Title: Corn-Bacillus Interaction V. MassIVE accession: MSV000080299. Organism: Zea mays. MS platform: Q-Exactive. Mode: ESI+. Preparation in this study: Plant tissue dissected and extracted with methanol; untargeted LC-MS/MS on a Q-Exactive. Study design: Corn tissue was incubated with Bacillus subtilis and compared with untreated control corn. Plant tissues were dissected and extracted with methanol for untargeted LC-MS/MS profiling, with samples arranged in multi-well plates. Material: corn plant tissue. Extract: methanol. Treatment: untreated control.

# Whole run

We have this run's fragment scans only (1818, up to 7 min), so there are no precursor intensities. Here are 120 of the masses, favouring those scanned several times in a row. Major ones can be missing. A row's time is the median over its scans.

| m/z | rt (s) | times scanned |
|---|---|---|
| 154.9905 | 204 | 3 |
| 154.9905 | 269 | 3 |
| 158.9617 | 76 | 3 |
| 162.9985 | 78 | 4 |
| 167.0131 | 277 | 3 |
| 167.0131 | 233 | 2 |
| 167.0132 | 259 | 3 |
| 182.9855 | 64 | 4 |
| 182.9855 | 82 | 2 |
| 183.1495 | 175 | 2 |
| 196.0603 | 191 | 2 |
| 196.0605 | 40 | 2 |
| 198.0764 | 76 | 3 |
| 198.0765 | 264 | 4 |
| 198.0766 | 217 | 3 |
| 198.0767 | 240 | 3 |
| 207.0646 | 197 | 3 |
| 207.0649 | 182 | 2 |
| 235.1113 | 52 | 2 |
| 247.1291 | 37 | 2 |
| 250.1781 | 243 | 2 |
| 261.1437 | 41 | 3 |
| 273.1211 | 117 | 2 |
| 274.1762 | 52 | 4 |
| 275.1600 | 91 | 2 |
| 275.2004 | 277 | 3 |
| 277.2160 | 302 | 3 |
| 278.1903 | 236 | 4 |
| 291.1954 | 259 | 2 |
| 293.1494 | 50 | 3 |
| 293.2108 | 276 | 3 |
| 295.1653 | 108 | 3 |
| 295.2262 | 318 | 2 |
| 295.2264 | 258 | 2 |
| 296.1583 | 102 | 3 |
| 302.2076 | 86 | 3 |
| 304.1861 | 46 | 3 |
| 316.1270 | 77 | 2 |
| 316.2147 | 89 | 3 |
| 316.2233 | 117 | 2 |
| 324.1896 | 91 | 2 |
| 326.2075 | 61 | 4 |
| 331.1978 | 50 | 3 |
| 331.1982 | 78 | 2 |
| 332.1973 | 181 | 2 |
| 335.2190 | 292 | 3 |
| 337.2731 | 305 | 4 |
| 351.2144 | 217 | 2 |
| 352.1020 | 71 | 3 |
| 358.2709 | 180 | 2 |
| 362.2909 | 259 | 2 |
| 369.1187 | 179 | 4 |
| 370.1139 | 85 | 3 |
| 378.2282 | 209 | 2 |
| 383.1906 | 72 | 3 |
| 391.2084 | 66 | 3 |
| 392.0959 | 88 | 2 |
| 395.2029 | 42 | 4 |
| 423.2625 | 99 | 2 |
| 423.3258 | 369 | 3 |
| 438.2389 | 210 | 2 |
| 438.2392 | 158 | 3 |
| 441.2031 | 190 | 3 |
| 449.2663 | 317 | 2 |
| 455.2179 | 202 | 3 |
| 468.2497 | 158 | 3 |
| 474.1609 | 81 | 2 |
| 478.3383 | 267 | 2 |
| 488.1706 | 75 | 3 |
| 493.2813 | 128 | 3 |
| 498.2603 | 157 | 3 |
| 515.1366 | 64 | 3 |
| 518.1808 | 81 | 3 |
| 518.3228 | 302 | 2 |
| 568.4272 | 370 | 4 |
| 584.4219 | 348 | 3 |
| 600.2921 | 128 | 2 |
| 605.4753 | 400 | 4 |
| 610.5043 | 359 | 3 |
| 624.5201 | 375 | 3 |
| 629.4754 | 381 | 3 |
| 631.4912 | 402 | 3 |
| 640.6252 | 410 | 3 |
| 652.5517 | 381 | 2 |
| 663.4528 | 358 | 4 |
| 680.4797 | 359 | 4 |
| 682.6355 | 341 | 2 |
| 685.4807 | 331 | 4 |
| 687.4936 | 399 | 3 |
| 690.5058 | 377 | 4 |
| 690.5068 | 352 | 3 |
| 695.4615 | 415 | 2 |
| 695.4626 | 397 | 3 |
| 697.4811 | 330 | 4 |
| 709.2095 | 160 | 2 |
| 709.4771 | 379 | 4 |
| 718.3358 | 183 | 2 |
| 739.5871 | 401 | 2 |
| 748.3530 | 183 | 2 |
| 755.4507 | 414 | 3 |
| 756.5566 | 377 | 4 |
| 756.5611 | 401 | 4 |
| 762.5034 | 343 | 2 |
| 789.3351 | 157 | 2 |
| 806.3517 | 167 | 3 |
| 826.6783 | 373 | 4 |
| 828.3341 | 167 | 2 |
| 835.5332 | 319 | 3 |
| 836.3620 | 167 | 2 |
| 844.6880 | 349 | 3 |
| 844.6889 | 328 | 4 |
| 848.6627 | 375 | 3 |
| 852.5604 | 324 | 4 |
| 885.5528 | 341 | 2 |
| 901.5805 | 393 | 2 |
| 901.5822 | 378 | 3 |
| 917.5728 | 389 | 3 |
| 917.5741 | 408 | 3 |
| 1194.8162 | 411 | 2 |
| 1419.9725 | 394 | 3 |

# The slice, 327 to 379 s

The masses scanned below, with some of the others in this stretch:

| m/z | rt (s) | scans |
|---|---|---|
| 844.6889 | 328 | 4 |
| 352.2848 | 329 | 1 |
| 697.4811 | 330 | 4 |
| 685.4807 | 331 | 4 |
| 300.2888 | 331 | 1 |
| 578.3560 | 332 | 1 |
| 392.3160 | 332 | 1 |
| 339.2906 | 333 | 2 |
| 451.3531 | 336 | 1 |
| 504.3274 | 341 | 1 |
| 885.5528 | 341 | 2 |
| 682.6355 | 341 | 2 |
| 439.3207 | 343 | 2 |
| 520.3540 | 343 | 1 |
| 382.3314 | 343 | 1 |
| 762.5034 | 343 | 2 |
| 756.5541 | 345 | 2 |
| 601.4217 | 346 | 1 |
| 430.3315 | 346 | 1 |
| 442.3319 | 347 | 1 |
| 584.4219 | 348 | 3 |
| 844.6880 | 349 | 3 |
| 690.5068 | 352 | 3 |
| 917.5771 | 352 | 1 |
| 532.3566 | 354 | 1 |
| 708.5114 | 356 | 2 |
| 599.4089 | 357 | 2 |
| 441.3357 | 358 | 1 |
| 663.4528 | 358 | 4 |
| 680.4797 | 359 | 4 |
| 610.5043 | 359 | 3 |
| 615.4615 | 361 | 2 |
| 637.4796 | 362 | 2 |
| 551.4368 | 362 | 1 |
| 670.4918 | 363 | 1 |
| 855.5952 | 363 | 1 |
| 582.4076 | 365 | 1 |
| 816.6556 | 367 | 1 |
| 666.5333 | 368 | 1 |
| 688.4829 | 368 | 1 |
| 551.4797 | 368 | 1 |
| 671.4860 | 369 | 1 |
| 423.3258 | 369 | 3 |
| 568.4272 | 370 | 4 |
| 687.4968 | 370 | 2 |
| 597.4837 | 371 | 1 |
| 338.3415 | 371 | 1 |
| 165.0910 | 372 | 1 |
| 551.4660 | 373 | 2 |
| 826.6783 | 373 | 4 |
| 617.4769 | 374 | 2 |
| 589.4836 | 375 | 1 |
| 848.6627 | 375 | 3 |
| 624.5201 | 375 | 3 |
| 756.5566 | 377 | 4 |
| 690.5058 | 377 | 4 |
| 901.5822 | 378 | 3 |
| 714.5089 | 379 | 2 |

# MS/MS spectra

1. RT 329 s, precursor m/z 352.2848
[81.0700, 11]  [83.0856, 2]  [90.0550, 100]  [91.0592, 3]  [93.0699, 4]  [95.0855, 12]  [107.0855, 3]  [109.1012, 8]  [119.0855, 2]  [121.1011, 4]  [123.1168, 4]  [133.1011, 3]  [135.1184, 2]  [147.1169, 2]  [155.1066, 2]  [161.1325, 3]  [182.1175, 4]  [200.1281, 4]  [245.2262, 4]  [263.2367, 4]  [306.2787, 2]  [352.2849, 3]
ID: Ion C21H38NO3+, likely [M+H]+ of C21H37NO3; structure open.
Annotated peaks: 352.2849 = C21H38NO3+ (precursor) | 263.2367 = C18H31O+ (loss of C3H7NO2) | 245.2262 = C18H29+ (loss of C3H9NO3) | 200.1281 = C10H18NO3+ (loss of C11H20) | 123.1168 = C9H15+ | 121.1011 = C9H13+ | 109.1012 = C8H13+ | 95.0855 = C7H11+ | 90.0550 = C3H8NO2+ | 81.0700 = C6H9+

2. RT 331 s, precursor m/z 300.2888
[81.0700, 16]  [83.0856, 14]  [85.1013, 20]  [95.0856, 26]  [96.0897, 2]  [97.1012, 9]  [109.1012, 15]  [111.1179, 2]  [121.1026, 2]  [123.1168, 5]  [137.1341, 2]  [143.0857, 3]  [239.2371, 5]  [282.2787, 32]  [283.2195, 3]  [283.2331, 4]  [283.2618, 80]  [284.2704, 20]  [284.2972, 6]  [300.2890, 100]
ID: Ion formula C18H38NO2+; adduct and structure open. Class: Organonitrogen compounds.
Annotated peaks: 300.2890 = C18H38NO2+ (precursor) | 283.2618 = C18H35O2+ (loss of NH3) | 282.2787 = C18H36NO+ (loss of H2O) | 239.2371 = C16H31O+ (loss of C2H7NO) | 123.1168 = C9H15+ | 109.1012 = C8H13+ | 97.1012 = C7H13+ | 95.0856 = C7H11+ | 85.1013 = C6H13+ | 83.0856 = C6H11+ | 81.0700 = C6H9+

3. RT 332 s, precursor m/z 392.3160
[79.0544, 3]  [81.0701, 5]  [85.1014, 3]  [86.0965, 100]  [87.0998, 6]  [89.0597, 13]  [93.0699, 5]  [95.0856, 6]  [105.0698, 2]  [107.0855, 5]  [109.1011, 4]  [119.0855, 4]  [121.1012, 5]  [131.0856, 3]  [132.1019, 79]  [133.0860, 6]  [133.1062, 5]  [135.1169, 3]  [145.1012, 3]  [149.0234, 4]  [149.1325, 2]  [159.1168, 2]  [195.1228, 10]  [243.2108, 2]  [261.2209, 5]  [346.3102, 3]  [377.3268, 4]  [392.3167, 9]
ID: Lipid FA 18:3 amide of leucine (C24H41NO3, [M+H]+), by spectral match.
Annotated peaks: 392.3167 = C24H42NO3+ (precursor) | 346.3102 = C23H40NO+ (loss of CH2O2) | 261.2209 = C18H29O+ (loss of C6H13NO2) | 243.2108 = C18H27+ (loss of C6H15NO3) | 159.1168 = C12H15+ | 149.1325 = C11H17+ | 149.0234 = C8H5O3+ | 145.1012 = C11H13+ | 135.1169 = C10H15+ | 132.1019 = C6H14NO2+ | 131.0856 = C10H11+ | 121.1012 = C9H13+ | 119.0855 = C9H11+ | 109.1011 = C8H13+ | 107.0855 = C8H11+ | 105.0698 = C8H9+ | 95.0856 = C7H11+ | 93.0699 = C7H9+ | 86.0965 = C5H12N+ | 85.1014 = C6H13+ | 81.0701 = C6H9+ | 79.0544 = C6H7+

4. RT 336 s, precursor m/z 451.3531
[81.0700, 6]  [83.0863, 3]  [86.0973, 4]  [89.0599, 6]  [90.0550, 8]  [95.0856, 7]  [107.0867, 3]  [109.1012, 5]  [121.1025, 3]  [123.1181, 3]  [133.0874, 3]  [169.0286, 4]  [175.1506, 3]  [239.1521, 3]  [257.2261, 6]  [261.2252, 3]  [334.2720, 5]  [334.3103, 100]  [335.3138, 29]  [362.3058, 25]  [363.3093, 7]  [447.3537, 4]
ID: Ion C26H47N2O4+, likely [M+H]+ of C26H46N2O4; structure open.
Annotated peaks: 362.3058 = C23H40NO2+ (loss of C3H7NO2) | 334.3103 = C22H40NO+ (loss of C4H7NO3) | 334.2720 = C21H36NO2+ (loss of C5H11NO2) | 257.2261 = C19H29+ (loss of C7H18N2O4) | 109.1012 = C8H13+ | 95.0856 = C7H11+ | 90.0550 = C3H8NO2+ | 81.0700 = C6H9+

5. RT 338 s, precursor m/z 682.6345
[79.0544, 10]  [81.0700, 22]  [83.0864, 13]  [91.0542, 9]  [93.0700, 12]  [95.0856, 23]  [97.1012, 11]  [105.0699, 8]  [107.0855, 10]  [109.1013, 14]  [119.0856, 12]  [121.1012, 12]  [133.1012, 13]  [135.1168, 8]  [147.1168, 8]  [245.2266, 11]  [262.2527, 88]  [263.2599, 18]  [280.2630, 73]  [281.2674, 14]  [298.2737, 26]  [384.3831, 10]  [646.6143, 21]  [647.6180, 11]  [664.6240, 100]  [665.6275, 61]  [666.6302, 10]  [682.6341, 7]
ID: Ion formula C42H84NO5+; adduct and structure open.
Annotated peaks: 682.6341 = C42H84NO5+ (precursor) | 664.6240 = C42H82NO4+ (loss of H2O) | 646.6143 = C42H80NO3+ (loss of 2 H2O) | 384.3831 = C24H50NO2+ | 298.2737 = C18H36NO2+ | 280.2630 = C18H34NO+ | 262.2527 = C18H32N+ | 245.2266 = C18H29+ | 147.1168 = C11H15+ | 135.1168 = C10H15+ | 133.1012 = C10H13+ | 121.1012 = C9H13+ | 119.0856 = C9H11+ | 109.1013 = C8H13+ | 107.0855 = C8H11+ | 105.0699 = C8H9+ | 97.1012 = C7H13+ | 95.0856 = C7H11+ | 93.0700 = C7H9+ | 91.0542 = C7H7+ | 83.0864 = C6H11+ | 81.0700 = C6H9+ | 79.0544 = C6H7+

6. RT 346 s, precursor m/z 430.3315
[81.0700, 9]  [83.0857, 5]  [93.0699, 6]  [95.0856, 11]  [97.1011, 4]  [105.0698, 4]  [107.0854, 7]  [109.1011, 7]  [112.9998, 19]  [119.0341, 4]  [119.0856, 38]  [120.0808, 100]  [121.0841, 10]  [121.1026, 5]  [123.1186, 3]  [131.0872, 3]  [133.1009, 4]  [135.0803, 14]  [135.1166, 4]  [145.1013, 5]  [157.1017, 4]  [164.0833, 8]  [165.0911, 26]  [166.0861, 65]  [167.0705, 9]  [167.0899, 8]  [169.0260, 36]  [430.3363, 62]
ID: Level 3: C27H43NO3 | [M+H]+ | FA 18:1 amide of phenylalanine or isomer. (N-acyl amide).
Annotated peaks: 430.3363 = C27H44NO3+ (precursor) | 166.0861 = C9H12NO2+ | 165.0911 = C10H13O2+ | 133.1009 = C10H13+ | 120.0808 = C8H10N+ | 119.0856 = C9H11+ | 109.1011 = C8H13+ | 107.0854 = C8H11+ | 97.1011 = C7H13+ | 95.0856 = C7H11+ | 93.0699 = C7H9+ | 83.0857 = C6H11+ | 81.0700 = C6H9+

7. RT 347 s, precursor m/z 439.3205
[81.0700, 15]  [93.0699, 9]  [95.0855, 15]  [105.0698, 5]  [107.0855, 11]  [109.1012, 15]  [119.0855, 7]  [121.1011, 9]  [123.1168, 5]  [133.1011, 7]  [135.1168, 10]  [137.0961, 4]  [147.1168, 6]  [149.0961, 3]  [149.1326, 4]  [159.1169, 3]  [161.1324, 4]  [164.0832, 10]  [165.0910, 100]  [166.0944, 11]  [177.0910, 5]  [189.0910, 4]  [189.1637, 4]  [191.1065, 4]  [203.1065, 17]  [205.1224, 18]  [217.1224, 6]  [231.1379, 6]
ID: Ion formula C29H43O3+; adduct and structure open. Class: Prenol lipids.
Structure candidates, most likely first: CC(=CCCC(C)=CCCC1(C)CCc2c(C)c(O)c(C)c(C)c2O1)CCC=C(CO)CO as [M+H-H2O]+ (15%) | CC(=CCCC(C)=CCCC1(C)CCc2c(C)c(O)c(C)c(C)c2O1)CCC=C1COC1 as [M+H]+ (4%) | CC(=CCCC(C)=CCCC(C)(O)CCc1c(C)c(O)c(C)c(C)c1O)CCC=C1COC1 as [M+H-H2O]+ (4%) | not listed (77%)
Annotated peaks: 231.1379 = C15H19O2+ | 217.1224 = C14H17O2+ | 205.1224 = C13H17O2+ | 203.1065 = C13H15O2+ | 189.0910 = C12H13O2+ | 177.0910 = C11H13O2+ | 165.0910 = C10H13O2+ | 149.1326 = C11H17+ | 147.1168 = C11H15+ | 135.1168 = C10H15+ | 133.1011 = C10H13+ | 123.1168 = C9H15+ | 121.1011 = C9H13+ | 119.0855 = C9H11+ | 109.1012 = C8H13+ | 107.0855 = C8H11+ | 105.0698 = C8H9+ | 95.0855 = C7H11+ | 93.0699 = C7H9+ | 81.0700 = C6H9+

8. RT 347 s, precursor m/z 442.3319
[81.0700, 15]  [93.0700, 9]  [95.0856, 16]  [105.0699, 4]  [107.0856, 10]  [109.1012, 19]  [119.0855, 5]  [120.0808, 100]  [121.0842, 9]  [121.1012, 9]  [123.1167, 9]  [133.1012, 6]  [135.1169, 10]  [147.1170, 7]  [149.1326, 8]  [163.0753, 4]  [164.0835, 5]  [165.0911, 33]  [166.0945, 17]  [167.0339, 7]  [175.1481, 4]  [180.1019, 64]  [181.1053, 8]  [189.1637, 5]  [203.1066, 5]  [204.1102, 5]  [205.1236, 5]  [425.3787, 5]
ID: Ion C28H44NO3+, likely [M+H]+ of C28H43NO3; structure open. Class: Carboxylic acids and derivatives.
Annotated peaks: 205.1236 = C13H17O2+ | 203.1066 = C13H15O2+ | 189.1637 = C14H21+ | 180.1019 = C10H14NO2+ | 175.1481 = C13H19+ | 165.0911 = C10H13O2+ | 163.0753 = C10H11O2+ | 149.1326 = C11H17+ | 147.1170 = C11H15+ | 135.1169 = C10H15+ | 133.1012 = C10H13+ | 123.1167 = C9H15+ | 121.1012 = C9H13+ | 120.0808 = C8H10N+ | 119.0855 = C9H11+ | 109.1012 = C8H13+ | 107.0856 = C8H11+ | 105.0699 = C8H9+ | 95.0856 = C7H11+ | 93.0700 = C7H9+ | 81.0700 = C6H9+

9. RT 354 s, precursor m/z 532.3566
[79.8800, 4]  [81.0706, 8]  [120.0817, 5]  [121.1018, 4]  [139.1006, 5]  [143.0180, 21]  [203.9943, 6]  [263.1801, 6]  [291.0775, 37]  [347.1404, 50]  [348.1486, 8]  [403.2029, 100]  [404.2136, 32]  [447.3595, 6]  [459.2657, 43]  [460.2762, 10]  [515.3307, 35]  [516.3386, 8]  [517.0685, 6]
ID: Neutral losses: NH3 to 515.3307. By mass alone: 81.0706 C6H9+.

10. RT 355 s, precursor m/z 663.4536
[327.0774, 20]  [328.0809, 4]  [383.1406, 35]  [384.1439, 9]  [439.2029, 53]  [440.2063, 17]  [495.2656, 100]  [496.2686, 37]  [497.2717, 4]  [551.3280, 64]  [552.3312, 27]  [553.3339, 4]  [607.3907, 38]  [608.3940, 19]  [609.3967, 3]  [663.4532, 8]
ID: C42H63O4P, seen as [M+H]+. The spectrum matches Tris(2,4-di-tert-butylphenyl)phosphate, CC(C)(C)c1ccc(OP(=O)(Oc2ccc(C(C)(C)C)cc2C(C)(C)C)Oc2ccc(C(C)(C)C)cc2C(C)(C)C)c(C(C)(C)C)c1 (MSI level 2). A positional isomer or stereoisomer could give the same spectrum.
Annotated peaks: 663.4532 = C42H64O4P+ (precursor) | 607.3907 = C38H56O4P+ (loss of C4H8) | 551.3280 = C34H48O4P+ (loss of C8H16) | 495.2656 = C30H40O4P+ (loss of C12H24) | 439.2029 = C26H32O4P+ | 383.1406 = C22H24O4P+ | 327.0774 = C18H16O4P+

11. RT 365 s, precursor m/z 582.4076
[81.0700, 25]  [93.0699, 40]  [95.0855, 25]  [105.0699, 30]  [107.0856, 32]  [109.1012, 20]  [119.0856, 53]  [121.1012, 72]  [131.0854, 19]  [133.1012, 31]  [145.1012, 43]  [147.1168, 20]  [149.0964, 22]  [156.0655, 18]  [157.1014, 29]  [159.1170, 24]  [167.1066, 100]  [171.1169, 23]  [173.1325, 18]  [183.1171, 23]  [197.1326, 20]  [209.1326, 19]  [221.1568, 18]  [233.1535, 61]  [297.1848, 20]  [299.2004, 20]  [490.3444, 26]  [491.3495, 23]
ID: By mass alone: 173.1325 C13H17+, 171.1169 C13H15+, 159.1170 C12H15+, 157.1014 C12H13+, 147.1168 C11H15+, 145.1012 C11H13+, 133.1012 C10H13+, 131.0854 C10H11+, 121.1012 C9H13+, 119.0856 C9H11+, 109.1012 C8H13+, 107.0856 C8H11+, 105.0699 C8H9+, 95.0855 C7H11+, 93.0699 C7H9+, 81.0700 C6H9+.

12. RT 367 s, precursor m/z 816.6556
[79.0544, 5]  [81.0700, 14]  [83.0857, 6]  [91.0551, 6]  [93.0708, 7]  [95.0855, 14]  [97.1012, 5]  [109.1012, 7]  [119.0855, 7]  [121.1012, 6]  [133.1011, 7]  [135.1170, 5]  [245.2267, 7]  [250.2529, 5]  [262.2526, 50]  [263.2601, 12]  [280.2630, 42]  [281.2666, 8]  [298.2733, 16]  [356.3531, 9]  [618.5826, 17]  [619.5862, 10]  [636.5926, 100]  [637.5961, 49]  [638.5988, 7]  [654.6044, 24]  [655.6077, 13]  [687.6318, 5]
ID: Ion C46H90NO10+, likely [M+H]+ of C46H89NO10; structure open.
Annotated peaks: 687.6318 = C45H83O4+ | 654.6044 = C40H80NO5+ (loss of C6H10O5) | 636.5926 = C40H78NO4+ (loss of C6H12O6) | 618.5826 = C40H76NO3+ (loss of C6H14O7) | 356.3531 = C22H46NO2+ | 298.2733 = C18H36NO2+ | 280.2630 = C18H34NO+ | 262.2526 = C18H32N+ | 250.2529 = C17H32N+ | 245.2267 = C18H29+ | 135.1170 = C10H15+ | 133.1011 = C10H13+ | 121.1012 = C9H13+ | 119.0855 = C9H11+ | 109.1012 = C8H13+ | 97.1012 = C7H13+ | 95.0855 = C7H11+ | 93.0708 = C7H9+ | 91.0551 = C7H7+ | 83.0857 = C6H11+ | 81.0700 = C6H9+ | 79.0544 = C6H7+

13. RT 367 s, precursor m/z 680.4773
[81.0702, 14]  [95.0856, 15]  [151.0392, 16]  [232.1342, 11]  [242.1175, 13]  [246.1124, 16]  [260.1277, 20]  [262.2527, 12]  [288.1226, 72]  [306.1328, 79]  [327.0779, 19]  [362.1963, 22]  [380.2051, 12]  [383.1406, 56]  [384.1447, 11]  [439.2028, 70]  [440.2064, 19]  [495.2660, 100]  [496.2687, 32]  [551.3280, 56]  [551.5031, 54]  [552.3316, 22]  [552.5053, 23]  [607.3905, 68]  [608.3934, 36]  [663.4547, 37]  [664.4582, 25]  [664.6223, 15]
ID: This mass peaks at the same time as that of scan 10, and the two masses fit one molecule, C42H63O4P, as [M+H]+ there and [M+NH4]+ here. So this ion is probably C42H67NO4P+.
Annotated peaks: 664.4582 = C42H65O4P+• | 663.4547 = C42H64O4P+ (loss of NH3) | 607.3905 = C38H56O4P+ (loss of C4H11N) | 551.5031 = C38H65NO+• | 551.3280 = C34H48O4P+ (loss of C8H19N) | 495.2660 = C30H40O4P+ (loss of C12H27N) | 439.2028 = C26H32O4P+ | 383.1406 = C22H24O4P+ | 327.0779 = C18H16O4P+ | 262.2527 = C18H32N+ | 95.0856 = C7H11+ | 81.0702 = C6H9+

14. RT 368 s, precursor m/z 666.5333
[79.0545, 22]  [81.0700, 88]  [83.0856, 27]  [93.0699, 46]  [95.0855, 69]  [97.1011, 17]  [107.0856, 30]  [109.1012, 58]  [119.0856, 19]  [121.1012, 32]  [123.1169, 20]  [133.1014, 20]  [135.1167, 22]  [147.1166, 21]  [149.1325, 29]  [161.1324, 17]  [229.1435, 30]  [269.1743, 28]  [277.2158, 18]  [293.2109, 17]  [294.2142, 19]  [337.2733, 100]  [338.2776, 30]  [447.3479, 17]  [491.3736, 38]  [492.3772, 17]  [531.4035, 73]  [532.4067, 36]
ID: By mass alone: 161.1324 C12H17+, 149.1325 C11H17+, 147.1166 C11H15+, 135.1167 C10H15+, 133.1014 C10H13+, 123.1169 C9H15+, 121.1012 C9H13+, 119.0856 C9H11+, 109.1012 C8H13+, 107.0856 C8H11+, 97.1011 C7H13+, 95.0855 C7H11+, 93.0699 C7H9+, 83.0856 C6H11+, 81.0700 C6H9+, 79.0545 C6H7+.

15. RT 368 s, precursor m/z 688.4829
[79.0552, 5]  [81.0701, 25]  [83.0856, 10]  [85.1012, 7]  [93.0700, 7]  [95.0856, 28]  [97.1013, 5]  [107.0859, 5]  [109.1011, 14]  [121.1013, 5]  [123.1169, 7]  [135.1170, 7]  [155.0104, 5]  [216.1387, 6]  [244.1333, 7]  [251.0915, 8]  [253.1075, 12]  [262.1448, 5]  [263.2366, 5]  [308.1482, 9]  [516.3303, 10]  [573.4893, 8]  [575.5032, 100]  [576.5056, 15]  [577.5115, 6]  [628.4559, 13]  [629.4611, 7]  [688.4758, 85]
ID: By mass alone: 135.1170 C10H15+, 123.1169 C9H15+, 109.1011 C8H13+, 95.0856 C7H11+, 93.0700 C7H9+, 85.1012 C6H13+, 83.0856 C6H11+, 81.0701 C6H9+.

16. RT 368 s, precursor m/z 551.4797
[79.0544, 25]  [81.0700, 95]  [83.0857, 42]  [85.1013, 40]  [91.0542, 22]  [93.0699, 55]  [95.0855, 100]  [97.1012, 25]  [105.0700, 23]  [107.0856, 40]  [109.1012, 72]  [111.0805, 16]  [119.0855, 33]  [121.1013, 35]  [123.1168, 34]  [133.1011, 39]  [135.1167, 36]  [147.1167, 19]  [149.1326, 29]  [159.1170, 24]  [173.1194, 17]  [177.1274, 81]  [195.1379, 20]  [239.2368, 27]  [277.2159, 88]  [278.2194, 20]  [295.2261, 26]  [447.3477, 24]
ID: By mass alone: 159.1170 C12H15+, 149.1326 C11H17+, 147.1167 C11H15+, 135.1167 C10H15+, 133.1011 C10H13+, 123.1168 C9H15+, 121.1013 C9H13+, 119.0855 C9H11+, 109.1012 C8H13+, 107.0856 C8H11+, 105.0700 C8H9+, 97.1012 C7H13+, 95.0855 C7H11+, 93.0699 C7H9+, 91.0542 C7H7+, 85.1013 C6H13+, 83.0857 C6H11+, 81.0700 C6H9+, 79.0544 C6H7+. Often a marker: 91.0542 (benzyl or tropylium); isomers are possible. Formula candidates: C38H63O2+ 0.37; C33H63N2O4+ 0.11.

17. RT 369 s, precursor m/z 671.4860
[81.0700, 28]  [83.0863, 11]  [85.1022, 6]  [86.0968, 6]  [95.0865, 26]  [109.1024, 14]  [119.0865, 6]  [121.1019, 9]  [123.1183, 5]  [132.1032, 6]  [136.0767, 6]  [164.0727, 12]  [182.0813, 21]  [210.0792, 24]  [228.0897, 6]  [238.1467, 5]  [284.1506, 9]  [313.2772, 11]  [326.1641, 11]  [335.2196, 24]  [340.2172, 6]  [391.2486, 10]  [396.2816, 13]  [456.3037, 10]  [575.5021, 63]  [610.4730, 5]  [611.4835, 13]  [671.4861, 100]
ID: Ion formula probably C39H68NaO7+. A better scan would help confirm this.

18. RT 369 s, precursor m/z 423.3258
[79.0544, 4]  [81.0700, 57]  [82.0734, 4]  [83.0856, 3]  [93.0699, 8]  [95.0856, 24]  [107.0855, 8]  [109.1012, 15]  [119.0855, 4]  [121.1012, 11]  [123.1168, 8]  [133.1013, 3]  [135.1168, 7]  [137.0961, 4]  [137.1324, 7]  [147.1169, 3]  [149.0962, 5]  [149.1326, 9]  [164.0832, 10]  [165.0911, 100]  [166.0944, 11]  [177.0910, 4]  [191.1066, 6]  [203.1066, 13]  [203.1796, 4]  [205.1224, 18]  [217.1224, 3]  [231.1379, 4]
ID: Ion formula C29H43O2+; adduct and structure open. Class: Prenol lipids.
Annotated peaks: 231.1379 = C15H19O2+ (loss of C14H24) | 205.1224 = C13H17O2+ | 203.1066 = C13H15O2+ | 191.1066 = C12H15O2+ | 165.0911 = C10H13O2+ | 164.0832 = C10H12O2+• | 149.1326 = C11H17+ | 149.0962 = C10H13O+ | 137.1324 = C10H17+ | 137.0961 = C9H13O+ | 135.1168 = C10H15+ | 123.1168 = C9H15+ | 121.1012 = C9H13+ | 109.1012 = C8H13+ | 107.0855 = C8H11+ | 95.0856 = C7H11+ | 93.0699 = C7H9+ | 81.0700 = C6H9+ | 79.0544 = C6H7+

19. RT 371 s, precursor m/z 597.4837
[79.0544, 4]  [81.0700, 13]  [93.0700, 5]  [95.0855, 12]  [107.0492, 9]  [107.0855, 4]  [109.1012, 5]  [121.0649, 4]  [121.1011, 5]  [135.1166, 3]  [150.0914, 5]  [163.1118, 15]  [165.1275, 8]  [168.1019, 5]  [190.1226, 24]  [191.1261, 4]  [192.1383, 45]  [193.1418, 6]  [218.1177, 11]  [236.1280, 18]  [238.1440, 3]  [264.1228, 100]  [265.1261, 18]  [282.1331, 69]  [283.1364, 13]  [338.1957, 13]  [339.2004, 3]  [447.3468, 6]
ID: Ion formula probably C39H65O4+. A better scan would help confirm this. Much of the strong signal is not assigned to this ion.

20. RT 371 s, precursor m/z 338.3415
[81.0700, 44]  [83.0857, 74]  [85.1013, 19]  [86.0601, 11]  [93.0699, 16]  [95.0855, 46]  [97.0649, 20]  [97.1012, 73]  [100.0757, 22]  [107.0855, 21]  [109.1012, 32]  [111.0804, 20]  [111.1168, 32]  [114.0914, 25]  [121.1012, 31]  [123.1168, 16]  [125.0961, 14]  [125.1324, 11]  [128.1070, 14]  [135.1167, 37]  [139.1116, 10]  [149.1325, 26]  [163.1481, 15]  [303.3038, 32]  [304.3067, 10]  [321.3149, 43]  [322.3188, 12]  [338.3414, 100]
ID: Ion C22H44NO+, likely [M+H]+ of C22H43NO; structure open.
Annotated peaks: 338.3414 = C22H44NO+ (precursor) | 321.3149 = C22H41O+ (loss of NH3) | 303.3038 = C22H39+ (loss of H2O + NH3) | 163.1481 = C12H19+ | 149.1325 = C11H17+ | 139.1116 = C9H15O+ (loss of C13H29N) | 135.1167 = C10H15+ | 128.1070 = C7H14NO+ | 125.1324 = C9H17+ | 125.0961 = C8H13O+ | 123.1168 = C9H15+ | 121.1012 = C9H13+ | 114.0914 = C6H12NO+ | 111.1168 = C8H15+ | 111.0804 = C7H11O+ | 109.1012 = C8H13+ | 107.0855 = C8H11+ | 100.0757 = C5H10NO+ | 97.1012 = C7H13+ | 97.0649 = C6H9O+ | 95.0855 = C7H11+ | 93.0699 = C7H9+ | 86.0601 = C4H8NO+ | 85.1013 = C6H13+ | 83.0857 = C6H11+ | 81.0700 = C6H9+

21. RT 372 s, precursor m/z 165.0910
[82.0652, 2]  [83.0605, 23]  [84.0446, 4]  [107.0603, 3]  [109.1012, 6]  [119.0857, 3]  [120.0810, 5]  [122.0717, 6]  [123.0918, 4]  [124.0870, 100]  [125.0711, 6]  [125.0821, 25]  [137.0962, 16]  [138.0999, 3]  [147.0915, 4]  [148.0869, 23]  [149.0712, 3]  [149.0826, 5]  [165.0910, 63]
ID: Ion formula C10H13O2+; adduct and structure open. A better scan would help confirm this.

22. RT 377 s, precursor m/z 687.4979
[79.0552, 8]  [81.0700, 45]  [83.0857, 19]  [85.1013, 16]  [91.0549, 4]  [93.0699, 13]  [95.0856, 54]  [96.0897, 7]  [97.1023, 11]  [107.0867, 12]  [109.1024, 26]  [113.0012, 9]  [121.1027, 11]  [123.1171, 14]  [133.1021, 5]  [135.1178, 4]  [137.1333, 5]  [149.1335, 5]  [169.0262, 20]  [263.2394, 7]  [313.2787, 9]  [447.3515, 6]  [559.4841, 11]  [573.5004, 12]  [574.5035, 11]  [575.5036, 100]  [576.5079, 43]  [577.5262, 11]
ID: Ion C38H72O8P+, likely [M+H]+ of C38H71O8P; structure open. Class: Glycerophospholipids.
Annotated peaks: 575.5036 = C37H67O4+ (loss of CH5O4P) | 573.5004 = C34H70O4P+ (loss of C4H2O4) | 559.4841 = C33H68O4P+ (loss of C5H4O4) | 169.0262 = C4H10O5P+ | 149.1335 = C11H17+ | 137.1333 = C10H17+ | 133.1021 = C10H13+ | 123.1171 = C9H15+ | 107.0867 = C8H11+ | 97.1023 = C7H13+ | 95.0856 = C7H11+ | 93.0699 = C7H9+ | 85.1013 = C6H13+ | 83.0857 = C6H11+ | 81.0700 = C6H9+ | 79.0552 = C6H7+

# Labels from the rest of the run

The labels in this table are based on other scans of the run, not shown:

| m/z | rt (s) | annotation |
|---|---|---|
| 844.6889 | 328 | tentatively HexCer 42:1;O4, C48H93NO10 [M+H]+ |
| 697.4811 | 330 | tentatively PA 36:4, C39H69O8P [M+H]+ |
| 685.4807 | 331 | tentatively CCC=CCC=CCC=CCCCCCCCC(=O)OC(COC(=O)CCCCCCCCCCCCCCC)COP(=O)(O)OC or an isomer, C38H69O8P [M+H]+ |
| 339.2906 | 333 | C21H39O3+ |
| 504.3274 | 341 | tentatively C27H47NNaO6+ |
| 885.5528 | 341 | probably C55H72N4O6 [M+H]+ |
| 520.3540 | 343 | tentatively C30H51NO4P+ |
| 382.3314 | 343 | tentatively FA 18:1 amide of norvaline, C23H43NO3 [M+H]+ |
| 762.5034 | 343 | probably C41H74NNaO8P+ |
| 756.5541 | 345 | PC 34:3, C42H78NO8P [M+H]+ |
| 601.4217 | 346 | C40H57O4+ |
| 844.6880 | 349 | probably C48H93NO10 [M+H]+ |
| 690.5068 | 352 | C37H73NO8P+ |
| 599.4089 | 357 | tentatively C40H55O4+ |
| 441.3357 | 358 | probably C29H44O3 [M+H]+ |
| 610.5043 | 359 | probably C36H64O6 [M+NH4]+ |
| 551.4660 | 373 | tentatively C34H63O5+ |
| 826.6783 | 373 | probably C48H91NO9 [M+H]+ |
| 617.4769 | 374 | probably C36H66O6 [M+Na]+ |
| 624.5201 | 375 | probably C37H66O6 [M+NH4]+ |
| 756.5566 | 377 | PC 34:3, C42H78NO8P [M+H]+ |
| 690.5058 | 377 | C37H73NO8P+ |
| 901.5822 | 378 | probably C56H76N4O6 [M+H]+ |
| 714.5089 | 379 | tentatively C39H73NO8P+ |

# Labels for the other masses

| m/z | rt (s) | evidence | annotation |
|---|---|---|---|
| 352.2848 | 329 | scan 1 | probably C21H37NO3 [M+H]+ |
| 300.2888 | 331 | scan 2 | C18H38NO2+ |
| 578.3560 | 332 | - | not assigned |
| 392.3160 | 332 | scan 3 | putatively FA 18:3 amide of leucine, C24H41NO3 [M+H]+ |
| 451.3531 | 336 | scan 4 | probably C26H46N2O4 [M+H]+ |
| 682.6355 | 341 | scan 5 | C42H84NO5+ |
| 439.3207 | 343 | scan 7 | C29H43O3+ |
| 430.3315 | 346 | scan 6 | tentatively FA 18:1 amide of phenylalanine or an isomer, C27H43NO3 [M+H]+ |
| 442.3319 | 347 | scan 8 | probably C28H43NO3 [M+H]+ |
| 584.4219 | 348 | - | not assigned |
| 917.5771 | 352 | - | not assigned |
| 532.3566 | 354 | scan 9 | not assigned |
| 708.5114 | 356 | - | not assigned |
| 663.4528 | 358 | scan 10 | putatively Tris(2,4-di-tert-butylphenyl)phosphate, C42H63O4P [M+H]+, usually a lab contaminant |
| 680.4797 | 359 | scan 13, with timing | probably [M+NH4]+ of the molecule that gives 663.4528 (putatively Tris(2,4-di-tert-butylphenyl)phosphate), usually a lab contaminant |
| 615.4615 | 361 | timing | probably [M+Na]+ of the molecule that gives 610.5043 (C36H64O6) |
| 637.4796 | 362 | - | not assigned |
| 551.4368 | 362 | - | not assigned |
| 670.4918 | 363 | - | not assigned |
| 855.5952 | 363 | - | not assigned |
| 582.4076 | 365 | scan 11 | not assigned |
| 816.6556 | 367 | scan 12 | probably C46H89NO10 [M+H]+ |
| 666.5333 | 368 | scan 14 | not assigned |
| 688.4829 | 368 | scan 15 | not assigned |
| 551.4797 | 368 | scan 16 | not assigned |
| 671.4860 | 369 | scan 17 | tentatively C39H68NaO7+ |
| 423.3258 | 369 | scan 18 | C29H43O2+ |
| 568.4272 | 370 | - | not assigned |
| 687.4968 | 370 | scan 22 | probably C38H71O8P [M+H]+ |
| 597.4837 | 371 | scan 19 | tentatively C39H65O4+ (the spectrum may be mixed) |
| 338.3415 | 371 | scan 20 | probably C22H43NO [M+H]+ |
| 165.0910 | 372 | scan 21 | probably C10H13O2+ |
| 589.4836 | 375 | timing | probably [M+H-H2O]+ of the molecule that gives 624.5201 (C37H66O6) |
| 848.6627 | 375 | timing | probably [M+Na]+ of the molecule that gives 826.6783 (C48H91NO9) |

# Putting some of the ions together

- At 358 s, 2 masses probably come from one molecule, putatively Tris(2,4-di-tert-butylphenyl)phosphate (C42H63O4P), usually a lab contaminant: 663.4528 [M+H]+ and 680.4797 [M+NH4]+.
- At 359 s, 2 masses probably come from one molecule, C36H64O6: 610.5043 [M+NH4]+ and 615.4615 [M+Na]+.
- At 373 s, 2 masses probably come from one molecule, C48H91NO9: 826.6783 [M+H]+ and 848.6627 [M+Na]+.
- At 375 s, 2 masses probably come from one molecule, C37H66O6: 624.5201 [M+NH4]+ and 589.4836 [M+H-H2O]+.